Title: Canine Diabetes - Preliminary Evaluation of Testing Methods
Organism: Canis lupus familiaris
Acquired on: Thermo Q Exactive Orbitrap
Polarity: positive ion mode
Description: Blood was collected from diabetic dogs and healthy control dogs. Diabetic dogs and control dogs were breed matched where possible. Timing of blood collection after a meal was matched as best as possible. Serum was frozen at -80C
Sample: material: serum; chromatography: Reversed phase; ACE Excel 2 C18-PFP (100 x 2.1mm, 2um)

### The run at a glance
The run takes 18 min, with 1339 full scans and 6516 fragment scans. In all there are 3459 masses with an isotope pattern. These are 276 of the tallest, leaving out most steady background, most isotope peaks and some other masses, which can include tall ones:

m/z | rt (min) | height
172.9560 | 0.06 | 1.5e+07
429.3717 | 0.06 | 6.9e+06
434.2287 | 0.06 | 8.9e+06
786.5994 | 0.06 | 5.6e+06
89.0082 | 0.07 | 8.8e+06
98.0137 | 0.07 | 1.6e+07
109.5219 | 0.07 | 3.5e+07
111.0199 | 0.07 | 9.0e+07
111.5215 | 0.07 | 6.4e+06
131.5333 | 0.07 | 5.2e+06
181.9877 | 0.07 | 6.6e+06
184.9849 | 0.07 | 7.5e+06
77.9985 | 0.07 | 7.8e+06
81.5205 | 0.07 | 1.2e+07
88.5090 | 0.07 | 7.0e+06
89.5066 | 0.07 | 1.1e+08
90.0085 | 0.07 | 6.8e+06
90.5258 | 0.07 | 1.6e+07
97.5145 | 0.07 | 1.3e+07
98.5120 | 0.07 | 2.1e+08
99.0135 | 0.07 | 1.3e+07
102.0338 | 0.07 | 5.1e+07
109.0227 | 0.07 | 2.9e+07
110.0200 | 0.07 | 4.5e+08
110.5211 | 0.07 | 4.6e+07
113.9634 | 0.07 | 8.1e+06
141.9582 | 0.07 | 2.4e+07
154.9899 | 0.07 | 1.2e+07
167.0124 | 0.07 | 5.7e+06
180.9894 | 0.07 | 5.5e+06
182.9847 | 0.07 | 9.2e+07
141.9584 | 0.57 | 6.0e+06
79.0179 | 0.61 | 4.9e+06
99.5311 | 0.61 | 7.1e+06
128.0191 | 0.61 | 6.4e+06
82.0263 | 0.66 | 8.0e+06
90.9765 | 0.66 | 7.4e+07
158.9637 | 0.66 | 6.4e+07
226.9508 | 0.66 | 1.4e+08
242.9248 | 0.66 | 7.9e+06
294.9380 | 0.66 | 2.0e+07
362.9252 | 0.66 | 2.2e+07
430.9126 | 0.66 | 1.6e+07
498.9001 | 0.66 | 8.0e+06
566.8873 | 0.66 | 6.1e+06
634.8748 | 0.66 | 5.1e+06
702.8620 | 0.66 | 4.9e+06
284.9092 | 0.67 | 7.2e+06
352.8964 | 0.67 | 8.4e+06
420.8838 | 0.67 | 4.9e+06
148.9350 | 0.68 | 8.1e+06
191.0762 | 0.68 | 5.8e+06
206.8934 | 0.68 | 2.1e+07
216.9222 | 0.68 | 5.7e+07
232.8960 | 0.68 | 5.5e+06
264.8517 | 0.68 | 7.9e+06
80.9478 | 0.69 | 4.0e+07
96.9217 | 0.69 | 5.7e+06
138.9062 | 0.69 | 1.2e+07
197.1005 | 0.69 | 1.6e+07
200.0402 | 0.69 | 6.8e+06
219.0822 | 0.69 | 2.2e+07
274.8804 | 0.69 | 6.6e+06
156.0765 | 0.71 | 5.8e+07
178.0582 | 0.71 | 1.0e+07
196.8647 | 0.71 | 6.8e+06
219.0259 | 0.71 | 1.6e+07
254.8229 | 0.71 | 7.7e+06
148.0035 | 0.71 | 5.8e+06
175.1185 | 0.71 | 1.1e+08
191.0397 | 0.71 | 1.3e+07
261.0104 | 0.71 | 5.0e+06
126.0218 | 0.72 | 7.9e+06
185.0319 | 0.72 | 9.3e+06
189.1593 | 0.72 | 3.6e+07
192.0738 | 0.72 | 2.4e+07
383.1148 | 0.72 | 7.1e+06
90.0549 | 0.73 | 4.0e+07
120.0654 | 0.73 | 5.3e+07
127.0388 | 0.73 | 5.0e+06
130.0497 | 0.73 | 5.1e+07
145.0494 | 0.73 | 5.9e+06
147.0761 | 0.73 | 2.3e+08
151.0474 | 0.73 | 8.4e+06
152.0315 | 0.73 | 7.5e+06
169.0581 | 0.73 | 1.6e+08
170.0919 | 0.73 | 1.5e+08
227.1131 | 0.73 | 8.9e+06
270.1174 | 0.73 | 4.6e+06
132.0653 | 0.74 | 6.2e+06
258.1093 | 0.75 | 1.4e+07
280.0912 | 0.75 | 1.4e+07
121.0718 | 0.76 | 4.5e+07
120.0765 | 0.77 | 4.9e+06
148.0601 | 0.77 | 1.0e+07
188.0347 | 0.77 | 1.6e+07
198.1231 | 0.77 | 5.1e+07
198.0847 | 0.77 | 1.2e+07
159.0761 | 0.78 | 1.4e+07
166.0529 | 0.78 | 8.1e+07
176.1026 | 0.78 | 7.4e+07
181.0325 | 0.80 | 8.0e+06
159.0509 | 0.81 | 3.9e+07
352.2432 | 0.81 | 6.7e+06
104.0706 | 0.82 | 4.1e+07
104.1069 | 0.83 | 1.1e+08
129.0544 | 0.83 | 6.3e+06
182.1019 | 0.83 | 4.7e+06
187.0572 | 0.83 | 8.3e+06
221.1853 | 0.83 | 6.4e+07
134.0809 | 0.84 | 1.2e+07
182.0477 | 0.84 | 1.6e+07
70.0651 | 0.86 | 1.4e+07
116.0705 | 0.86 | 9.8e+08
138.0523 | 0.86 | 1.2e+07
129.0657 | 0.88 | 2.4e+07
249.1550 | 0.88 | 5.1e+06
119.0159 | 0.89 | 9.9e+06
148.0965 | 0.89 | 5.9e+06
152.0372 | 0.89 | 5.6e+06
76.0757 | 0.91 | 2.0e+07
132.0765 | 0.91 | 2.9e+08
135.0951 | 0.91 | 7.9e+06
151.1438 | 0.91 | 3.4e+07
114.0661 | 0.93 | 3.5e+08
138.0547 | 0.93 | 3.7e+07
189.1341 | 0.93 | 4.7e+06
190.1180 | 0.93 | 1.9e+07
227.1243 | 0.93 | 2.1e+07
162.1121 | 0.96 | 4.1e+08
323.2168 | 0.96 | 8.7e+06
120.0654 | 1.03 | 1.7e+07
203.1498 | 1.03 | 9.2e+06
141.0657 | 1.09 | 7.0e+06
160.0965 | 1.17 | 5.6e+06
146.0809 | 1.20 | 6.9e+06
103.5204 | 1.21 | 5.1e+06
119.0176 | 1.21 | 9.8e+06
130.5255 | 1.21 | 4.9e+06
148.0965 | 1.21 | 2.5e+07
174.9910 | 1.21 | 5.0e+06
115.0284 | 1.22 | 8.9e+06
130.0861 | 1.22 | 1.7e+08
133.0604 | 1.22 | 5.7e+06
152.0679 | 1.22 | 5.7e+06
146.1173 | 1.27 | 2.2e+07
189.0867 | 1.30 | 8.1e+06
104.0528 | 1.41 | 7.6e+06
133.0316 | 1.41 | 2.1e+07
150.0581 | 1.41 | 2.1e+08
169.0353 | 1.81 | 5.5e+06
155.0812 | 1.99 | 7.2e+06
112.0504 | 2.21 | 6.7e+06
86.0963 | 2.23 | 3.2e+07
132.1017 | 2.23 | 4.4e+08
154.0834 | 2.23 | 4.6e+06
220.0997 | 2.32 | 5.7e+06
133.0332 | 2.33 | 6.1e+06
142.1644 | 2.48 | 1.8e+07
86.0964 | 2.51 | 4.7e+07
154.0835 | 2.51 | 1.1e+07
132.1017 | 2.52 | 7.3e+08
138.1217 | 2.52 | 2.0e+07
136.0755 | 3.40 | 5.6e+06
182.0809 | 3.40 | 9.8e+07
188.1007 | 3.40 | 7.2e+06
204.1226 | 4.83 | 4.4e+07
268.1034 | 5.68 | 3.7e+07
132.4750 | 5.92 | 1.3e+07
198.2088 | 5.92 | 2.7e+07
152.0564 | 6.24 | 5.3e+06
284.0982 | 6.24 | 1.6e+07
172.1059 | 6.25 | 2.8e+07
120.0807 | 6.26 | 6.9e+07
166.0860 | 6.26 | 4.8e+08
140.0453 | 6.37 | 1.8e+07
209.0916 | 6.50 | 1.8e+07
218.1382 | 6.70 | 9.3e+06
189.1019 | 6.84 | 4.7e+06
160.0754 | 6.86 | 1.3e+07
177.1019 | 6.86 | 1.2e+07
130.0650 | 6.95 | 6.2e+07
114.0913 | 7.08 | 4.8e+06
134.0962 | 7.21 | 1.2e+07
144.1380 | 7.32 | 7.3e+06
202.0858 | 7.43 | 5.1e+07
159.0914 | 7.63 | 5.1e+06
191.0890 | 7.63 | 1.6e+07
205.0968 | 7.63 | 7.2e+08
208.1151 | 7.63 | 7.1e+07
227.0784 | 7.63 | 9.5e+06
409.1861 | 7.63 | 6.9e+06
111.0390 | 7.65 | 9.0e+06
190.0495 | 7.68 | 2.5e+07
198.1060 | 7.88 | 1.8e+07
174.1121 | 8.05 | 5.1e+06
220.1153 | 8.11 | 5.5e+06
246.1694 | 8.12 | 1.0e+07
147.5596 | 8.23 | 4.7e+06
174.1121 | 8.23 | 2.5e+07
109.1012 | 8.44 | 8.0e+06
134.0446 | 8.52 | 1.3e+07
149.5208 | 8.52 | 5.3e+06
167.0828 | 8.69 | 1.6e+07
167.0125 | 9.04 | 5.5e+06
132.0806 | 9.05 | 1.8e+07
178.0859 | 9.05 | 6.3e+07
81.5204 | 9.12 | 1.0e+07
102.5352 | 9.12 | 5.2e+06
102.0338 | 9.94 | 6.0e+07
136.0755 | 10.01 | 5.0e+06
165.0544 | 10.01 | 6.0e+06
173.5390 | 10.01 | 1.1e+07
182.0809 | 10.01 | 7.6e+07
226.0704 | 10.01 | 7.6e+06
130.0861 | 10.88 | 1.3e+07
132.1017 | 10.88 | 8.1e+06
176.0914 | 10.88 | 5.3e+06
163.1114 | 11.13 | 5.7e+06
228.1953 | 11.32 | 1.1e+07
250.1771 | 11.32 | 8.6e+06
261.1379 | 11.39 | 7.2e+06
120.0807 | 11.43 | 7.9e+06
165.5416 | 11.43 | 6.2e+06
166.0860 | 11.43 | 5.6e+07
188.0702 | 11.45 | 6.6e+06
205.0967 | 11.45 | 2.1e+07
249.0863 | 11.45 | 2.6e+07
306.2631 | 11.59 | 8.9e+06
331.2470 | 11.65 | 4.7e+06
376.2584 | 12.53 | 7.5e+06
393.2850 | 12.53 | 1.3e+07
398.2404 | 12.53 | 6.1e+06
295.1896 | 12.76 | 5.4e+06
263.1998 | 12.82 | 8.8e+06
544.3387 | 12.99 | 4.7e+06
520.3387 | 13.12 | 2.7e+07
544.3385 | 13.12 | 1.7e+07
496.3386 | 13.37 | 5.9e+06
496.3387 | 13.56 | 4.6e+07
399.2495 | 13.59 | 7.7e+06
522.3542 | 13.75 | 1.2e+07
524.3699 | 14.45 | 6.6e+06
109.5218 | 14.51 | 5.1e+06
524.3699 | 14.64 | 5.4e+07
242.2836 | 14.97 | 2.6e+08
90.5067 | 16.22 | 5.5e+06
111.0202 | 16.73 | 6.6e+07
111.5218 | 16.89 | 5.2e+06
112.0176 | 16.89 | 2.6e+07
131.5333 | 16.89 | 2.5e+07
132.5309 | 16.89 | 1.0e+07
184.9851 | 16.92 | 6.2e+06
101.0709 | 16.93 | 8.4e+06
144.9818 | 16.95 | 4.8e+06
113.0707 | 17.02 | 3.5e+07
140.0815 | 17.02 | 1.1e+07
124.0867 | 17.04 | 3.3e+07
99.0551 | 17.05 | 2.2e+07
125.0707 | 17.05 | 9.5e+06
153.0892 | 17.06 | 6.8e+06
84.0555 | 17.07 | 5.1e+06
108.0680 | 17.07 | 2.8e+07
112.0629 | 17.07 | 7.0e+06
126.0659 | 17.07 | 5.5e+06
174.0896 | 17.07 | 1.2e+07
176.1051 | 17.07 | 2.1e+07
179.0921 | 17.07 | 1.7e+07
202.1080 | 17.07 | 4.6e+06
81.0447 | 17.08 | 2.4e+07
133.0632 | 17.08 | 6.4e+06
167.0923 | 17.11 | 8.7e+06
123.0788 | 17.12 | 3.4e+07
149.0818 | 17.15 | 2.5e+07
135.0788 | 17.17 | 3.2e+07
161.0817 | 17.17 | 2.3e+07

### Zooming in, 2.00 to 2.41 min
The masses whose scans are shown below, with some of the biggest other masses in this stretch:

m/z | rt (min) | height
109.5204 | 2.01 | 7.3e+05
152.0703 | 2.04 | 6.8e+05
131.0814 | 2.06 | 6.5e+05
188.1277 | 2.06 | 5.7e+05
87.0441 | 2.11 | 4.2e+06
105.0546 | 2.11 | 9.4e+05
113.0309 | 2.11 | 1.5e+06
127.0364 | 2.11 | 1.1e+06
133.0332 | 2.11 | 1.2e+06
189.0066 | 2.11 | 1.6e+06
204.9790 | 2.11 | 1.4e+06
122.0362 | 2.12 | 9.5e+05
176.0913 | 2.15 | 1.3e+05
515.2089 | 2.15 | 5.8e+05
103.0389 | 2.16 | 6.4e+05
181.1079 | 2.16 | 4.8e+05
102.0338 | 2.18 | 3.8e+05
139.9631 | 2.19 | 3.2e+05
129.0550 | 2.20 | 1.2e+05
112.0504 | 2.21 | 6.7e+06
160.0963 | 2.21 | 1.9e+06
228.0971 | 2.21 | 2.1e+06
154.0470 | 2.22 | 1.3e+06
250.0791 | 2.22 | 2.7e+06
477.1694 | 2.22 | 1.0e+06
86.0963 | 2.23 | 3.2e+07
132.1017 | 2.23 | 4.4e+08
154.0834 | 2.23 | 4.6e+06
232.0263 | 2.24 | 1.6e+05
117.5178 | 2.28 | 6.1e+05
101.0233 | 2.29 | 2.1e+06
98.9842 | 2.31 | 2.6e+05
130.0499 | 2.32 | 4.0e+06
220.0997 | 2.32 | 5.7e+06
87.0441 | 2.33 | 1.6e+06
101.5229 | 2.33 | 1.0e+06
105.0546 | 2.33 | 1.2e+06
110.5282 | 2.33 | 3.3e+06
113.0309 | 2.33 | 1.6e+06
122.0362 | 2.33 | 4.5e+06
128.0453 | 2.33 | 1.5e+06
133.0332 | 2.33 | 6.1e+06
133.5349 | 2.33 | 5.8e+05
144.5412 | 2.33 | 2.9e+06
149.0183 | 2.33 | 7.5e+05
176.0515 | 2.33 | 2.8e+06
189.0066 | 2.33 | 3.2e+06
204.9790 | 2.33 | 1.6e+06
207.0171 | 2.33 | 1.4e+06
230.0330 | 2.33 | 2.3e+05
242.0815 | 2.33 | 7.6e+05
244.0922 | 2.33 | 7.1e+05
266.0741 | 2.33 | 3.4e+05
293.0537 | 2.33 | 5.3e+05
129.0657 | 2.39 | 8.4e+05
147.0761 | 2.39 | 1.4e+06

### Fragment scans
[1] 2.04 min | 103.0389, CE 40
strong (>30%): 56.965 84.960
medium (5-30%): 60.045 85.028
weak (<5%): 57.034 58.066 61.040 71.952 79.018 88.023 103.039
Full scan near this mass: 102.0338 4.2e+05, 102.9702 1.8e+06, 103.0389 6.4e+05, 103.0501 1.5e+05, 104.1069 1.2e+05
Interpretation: Composition C4H7O3+; not identified further. A better scan would help confirm this. Some main peaks are unassigned, so the spectrum may be mixed. The spectrum may be mixed.

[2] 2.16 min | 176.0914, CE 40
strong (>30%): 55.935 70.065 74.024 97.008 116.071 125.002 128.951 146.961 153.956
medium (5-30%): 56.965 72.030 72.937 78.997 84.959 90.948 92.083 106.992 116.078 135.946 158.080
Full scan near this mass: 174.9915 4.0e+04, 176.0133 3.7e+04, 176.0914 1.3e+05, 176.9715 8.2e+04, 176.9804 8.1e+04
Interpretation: Losses from the precursor: H2O to 158.080, C2H4O2 to 116.071. Tentative composition C7H14NO4+. Some main peaks are unassigned, so the spectrum may be mixed.

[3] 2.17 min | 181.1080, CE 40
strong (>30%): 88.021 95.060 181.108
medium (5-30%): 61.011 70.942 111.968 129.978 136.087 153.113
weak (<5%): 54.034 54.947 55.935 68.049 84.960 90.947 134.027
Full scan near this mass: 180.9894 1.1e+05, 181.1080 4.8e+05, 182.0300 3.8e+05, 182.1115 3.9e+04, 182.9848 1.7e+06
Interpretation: Losses from the precursor: CO to 153.113, CH3NO to 136.087.

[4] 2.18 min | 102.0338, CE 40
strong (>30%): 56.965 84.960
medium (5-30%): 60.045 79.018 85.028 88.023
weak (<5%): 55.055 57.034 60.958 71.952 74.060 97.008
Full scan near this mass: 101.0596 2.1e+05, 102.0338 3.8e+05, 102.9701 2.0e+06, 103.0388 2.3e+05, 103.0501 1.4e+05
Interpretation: Unknown. The spectrum may be mixed.

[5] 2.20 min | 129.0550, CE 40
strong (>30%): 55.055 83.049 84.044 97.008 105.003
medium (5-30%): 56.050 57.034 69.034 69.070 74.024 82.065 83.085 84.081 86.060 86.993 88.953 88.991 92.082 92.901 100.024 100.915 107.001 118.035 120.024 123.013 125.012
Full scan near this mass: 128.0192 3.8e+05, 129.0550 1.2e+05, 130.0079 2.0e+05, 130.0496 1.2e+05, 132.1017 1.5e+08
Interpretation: Losses from the precursor: CH2O2 to 83.049, C2H2O3 to 55.055. The spectrum may be mixed.

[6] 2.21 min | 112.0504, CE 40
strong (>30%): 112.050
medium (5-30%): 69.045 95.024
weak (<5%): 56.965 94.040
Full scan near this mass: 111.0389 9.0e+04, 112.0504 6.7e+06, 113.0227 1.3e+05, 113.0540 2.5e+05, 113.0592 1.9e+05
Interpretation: Composition C4H6N3O+; not identified further. Class: Diazines. May be an in-source fragment.

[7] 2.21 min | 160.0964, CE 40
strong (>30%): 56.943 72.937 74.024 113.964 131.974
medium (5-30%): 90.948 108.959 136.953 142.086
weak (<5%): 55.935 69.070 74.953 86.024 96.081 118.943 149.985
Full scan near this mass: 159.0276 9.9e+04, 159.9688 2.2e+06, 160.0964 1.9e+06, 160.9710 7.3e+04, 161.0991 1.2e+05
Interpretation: Likely formula C7H13NO3 ([M+H]+, ion C7H14NO3+). Some main peaks are unassigned, so the spectrum may be mixed. The spectrum may be mixed.

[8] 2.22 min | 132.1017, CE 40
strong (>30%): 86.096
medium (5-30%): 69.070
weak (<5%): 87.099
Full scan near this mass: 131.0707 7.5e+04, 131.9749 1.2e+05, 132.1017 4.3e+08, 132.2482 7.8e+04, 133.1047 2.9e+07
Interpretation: Losses from the precursor: CH2O2 to 86.096. Fragment formulas: 86.096 C5H12N+, 69.070 C5H9+. [M+H]+ of C6H13NO2; probably Isoleucine, CCC(C)C(N)C(=O)O or a near isomer. Class: Carboxylic acids and derivatives.

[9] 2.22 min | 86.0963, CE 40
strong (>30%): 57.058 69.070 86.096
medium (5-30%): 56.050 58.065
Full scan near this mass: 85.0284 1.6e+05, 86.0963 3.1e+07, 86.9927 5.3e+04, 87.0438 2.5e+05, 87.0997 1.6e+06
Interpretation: Appears at about the same time as scan 8, which has this ion among its fragments, so it may be a piece broken off in the ion source. From this scan alone: Peaks explained: 69.070 C5H9+, 58.065 C3H8N+, 56.050 C3H6N+. Composition C5H12N+; not identified further.

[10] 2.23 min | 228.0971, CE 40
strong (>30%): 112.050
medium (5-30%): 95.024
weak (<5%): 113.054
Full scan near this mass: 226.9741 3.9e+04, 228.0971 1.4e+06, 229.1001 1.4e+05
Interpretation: Fragment formulas: 112.050 C4H6N3O+, 95.024 C4H3N2O+. [M+H]+ of C9H13N3O4; best candidate, uncertain: Deoxycytidine, N=c1ccn(C2CC(O)C(CO)O2)c(O)n1.
Ranked candidates for C9H13N3O4 [M+H]+: Deoxycytidine, N=c1ccn(C2CC(O)C(CO)O2)c(O)n1: 0.51 | CC1OC(n2ccc(N)nc2=O)C(O)C1O: 0.03 | something else: 0.46

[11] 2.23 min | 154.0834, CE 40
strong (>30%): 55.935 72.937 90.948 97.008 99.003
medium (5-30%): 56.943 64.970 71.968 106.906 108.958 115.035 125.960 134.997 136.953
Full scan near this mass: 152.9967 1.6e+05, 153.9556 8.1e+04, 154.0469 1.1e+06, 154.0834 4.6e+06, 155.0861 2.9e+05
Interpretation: Comes out with scan 8, and together they fit one molecule, C6H13NO2, as [M+H]+ there and [M+Na]+ here. That would make the ion C6H13NNaO2+.

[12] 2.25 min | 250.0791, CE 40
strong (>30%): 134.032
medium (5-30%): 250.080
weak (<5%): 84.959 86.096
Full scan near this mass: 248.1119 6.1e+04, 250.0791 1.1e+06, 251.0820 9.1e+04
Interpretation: Appears at about the same time as scan 10, and together they fit one molecule, C9H13N3O4, as [M+H]+ there and [M+Na]+ here. The ion is then C9H13N3NaO4+.
Ranked candidates for C9H13N3O4 [M+Na]+: Deoxycytidine, N=c1ccn(C2CC(O)C(CO)O2)c(O)n1: 0.14 | something else: 0.86

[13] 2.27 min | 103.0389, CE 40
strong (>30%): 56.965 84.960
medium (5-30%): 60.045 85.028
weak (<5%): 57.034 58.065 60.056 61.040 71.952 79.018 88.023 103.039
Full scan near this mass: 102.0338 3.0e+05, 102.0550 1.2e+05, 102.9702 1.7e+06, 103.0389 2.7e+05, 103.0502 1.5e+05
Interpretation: Composition C4H7O3+; not identified further. A better scan would help confirm this. Some main peaks are unassigned, so the spectrum may be mixed. The spectrum may be mixed.

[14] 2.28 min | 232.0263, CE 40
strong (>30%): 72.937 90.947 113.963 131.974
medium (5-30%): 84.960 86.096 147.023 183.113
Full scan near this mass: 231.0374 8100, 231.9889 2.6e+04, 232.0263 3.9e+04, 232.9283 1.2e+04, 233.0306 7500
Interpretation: Reads as inorganic or metal-containing ion.

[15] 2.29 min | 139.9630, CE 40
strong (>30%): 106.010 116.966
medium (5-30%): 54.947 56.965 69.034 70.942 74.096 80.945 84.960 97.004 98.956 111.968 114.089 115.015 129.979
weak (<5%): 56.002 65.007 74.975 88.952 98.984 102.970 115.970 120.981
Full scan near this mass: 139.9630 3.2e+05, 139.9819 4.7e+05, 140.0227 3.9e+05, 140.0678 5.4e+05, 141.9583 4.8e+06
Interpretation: Reads as inorganic or metal-containing ion. The spectrum may be mixed.

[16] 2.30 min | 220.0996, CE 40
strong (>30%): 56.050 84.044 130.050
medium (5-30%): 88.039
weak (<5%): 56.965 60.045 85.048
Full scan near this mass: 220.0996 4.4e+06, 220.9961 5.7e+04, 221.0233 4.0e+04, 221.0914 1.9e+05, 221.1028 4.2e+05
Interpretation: Composition C9H18NO3S+; not identified further. Class: Carboxylic acids and derivatives.
Ranked candidates: CCC[S+](C)CC(NC(C)=O)C(=O)O as [M]+ (in silico): 0.09 | 2-acetamido-3-butan-2-ylsulfanylpropanoic acid, CCC(C)SCC(NC(C)=O)C(=O)O as [M+H]+: 0.06 | 2-acetamido-3-butylsulfanylpropanoic acid, CCCCSCC(NC(C)=O)C(=O)O as [M+H]+: 0.05 | CC[S+](CC)CC(NC(C)=O)C(=O)O as [M]+ (in silico): 0.04 | something else: 0.76

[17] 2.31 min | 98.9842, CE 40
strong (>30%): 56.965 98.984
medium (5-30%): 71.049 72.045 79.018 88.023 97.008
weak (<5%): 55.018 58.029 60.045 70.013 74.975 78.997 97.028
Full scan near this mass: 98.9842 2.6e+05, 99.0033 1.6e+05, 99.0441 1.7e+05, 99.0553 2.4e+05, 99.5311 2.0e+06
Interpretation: No confident match or formula. The spectrum may be mixed.

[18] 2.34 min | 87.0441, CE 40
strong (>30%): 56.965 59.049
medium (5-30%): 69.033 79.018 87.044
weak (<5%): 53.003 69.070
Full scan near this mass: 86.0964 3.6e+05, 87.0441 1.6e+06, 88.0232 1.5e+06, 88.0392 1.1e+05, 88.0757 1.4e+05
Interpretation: Losses from the precursor: CO to 59.049. Assigned product ions: 69.033 C4H5O+, 59.049 C3H7O+. Likely formula C4H6O2 ([M+H]+, ion C4H7O2+). Some main peaks are unassigned, so the spectrum may be mixed.

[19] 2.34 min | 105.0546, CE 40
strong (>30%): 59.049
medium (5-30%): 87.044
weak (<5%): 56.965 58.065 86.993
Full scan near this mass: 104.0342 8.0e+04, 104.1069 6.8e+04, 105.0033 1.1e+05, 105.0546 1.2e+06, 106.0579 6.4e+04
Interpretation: Likely formula C4H8O3 ([M+H]+, ion C4H9O3+).
Ranked candidates for C4H8O3 [M+H]+: 2-Methyllactate, CC(C)(O)C(=O)O: 0.26 | Methyl lactate, COC(=O)C(C)O: 0.09 | 2-hydroxybutyric acid, CCC(O)C(=O)O: 0.08 | 3-Hydroxyisobutyric acid, CC(CO)C(=O)O: 0.06 | something else: 0.51

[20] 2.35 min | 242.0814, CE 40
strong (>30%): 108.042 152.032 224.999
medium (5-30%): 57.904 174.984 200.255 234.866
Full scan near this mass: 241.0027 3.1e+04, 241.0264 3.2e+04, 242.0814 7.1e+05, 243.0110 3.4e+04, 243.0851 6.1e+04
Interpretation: Composition C9H17NNaO3S+; not identified further. Another ion of the same compound would help confirm this.

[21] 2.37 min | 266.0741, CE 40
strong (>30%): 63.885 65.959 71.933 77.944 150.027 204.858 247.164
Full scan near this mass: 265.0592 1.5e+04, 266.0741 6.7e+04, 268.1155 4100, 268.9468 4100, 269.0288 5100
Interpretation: Tentative composition C9H13N3NaO5+. A better scan would help confirm this. Some main peaks are unassigned, so the spectrum may be mixed.

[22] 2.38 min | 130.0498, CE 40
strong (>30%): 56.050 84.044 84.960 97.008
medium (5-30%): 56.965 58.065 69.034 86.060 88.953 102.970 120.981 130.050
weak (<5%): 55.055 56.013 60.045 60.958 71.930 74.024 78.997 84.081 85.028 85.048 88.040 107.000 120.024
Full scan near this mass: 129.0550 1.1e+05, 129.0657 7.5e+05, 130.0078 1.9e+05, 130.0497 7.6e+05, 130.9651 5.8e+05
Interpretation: Comes out with scan 16, which has this ion among its fragments, so it may be a piece broken off in the ion source. Without that clue: Losses from the precursor: CO2 to 86.060, CH2O2 to 84.044, C2H2O3 to 56.050. Fragments: 86.060 C4H8NO+, 84.044 C4H6NO+, 69.034 C4H5O+, 58.065 C3H8N+, 56.050 C3H6N+. Tentative composition C5H8NO3+.

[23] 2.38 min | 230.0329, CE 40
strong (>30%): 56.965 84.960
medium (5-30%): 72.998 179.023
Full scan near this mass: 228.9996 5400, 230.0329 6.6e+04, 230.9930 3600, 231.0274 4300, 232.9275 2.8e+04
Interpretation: Reads as inorganic or metal-containing ion.

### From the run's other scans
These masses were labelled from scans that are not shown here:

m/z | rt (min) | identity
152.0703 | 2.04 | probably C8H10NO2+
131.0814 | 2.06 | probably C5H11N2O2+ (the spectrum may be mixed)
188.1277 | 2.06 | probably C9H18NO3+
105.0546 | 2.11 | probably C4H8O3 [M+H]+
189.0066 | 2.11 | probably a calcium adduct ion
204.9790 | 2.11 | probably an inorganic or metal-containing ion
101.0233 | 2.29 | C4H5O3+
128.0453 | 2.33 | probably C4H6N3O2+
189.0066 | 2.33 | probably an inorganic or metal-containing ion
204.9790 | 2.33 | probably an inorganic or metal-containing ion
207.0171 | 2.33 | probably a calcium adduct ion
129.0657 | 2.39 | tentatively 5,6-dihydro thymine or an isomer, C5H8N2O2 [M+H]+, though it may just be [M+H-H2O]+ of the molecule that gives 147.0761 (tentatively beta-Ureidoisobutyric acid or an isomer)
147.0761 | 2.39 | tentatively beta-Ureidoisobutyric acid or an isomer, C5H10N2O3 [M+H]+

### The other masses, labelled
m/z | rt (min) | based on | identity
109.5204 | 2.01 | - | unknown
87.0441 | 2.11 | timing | probably [M+H-H2O]+ of the molecule that gives 105.0546 (C4H8O3)
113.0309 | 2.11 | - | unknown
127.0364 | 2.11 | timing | probably [M+Na]+ of the molecule that gives 105.0546 (C4H8O3)
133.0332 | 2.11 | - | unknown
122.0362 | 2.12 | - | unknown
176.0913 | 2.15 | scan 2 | tentatively C7H14NO4+ (the spectrum may be mixed)
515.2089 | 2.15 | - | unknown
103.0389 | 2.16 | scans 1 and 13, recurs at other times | probably C4H7O3+ (the spectrum may be mixed) (perhaps background, or a peak's tail)
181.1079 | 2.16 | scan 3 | unknown
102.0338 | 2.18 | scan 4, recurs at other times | unknown (perhaps background, or a peak's tail)
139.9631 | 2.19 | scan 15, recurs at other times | probably an inorganic or metal-containing ion (perhaps background, or a peak's tail)
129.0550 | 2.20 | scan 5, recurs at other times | unknown (perhaps background, or a peak's tail)
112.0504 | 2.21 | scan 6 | C4H6N3O+
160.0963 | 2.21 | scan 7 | probably C7H13NO3 [M+H]+ (the spectrum may be mixed)
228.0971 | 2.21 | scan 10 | tentatively Deoxycytidine, C9H13N3O4 [M+H]+
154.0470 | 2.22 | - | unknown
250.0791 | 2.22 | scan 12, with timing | probably [M+Na]+ of the molecule that gives 228.0971 (tentatively Deoxycytidine)
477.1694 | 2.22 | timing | probably [2M+Na]+ of the molecule that gives 228.0971 (tentatively Deoxycytidine)
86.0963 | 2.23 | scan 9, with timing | C5H12N+, probably an in-source fragment of the molecule that gives 132.1017 (likely Isoleucine or an isomer)
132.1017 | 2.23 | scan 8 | likely Isoleucine or an isomer, C6H13NO2 [M+H]+
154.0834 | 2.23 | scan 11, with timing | probably [M+Na]+ of the molecule that gives 132.1017 (likely Isoleucine or an isomer)
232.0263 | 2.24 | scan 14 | probably an inorganic or metal-containing ion
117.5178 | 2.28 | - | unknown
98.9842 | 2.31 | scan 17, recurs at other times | unknown (perhaps background, or a peak's tail)
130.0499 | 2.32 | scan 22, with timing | C5H8NO3+, probably an in-source fragment of the molecule that gives 220.0997 (C9H18NO3S+)
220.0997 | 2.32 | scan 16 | C9H18NO3S+
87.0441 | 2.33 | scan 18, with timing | probably [M+H-H2O]+ of the molecule that gives 105.0546 (C4H8O3)
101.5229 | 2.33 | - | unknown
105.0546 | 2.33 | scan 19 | probably C4H8O3 [M+H]+
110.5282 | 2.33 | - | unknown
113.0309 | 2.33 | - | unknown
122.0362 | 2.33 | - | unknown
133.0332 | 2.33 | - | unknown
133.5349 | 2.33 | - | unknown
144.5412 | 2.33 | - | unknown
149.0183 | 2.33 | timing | probably [M+2Na-H]+ of the molecule that gives 105.0546 (C4H8O3)
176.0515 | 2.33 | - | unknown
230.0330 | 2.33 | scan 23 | probably an inorganic or metal-containing ion
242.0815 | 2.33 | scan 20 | probably C9H17NNaO3S+
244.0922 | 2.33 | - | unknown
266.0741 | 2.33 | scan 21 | tentatively C9H13N3NaO5+ (the spectrum may be mixed)
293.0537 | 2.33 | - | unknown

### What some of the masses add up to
- At 2.11 min, 3 masses probably come from one molecule, C4H8O3: 105.0546 [M+H]+, 127.0364 [M+Na]+ and 87.0441 [M+H-H2O]+.
- At 2.21 min, 3 masses probably come from one molecule, tentatively Deoxycytidine (C9H13N3O4): 228.0971 [M+H]+, 250.0791 [M+Na]+ and 477.1694 [2M+Na]+.
- At 2.23 min, 3 masses probably come from one molecule, likely Isoleucine or an isomer (C6H13NO2): 132.1017 [M+H]+, 154.0834 [M+Na]+ and 86.0963 fragment.
- At 2.33 min, 3 masses probably come from one molecule, C4H8O3: 105.0546 [M+H]+, 87.0441 [M+H-H2O]+ and 149.0183 [M+2Na-H]+.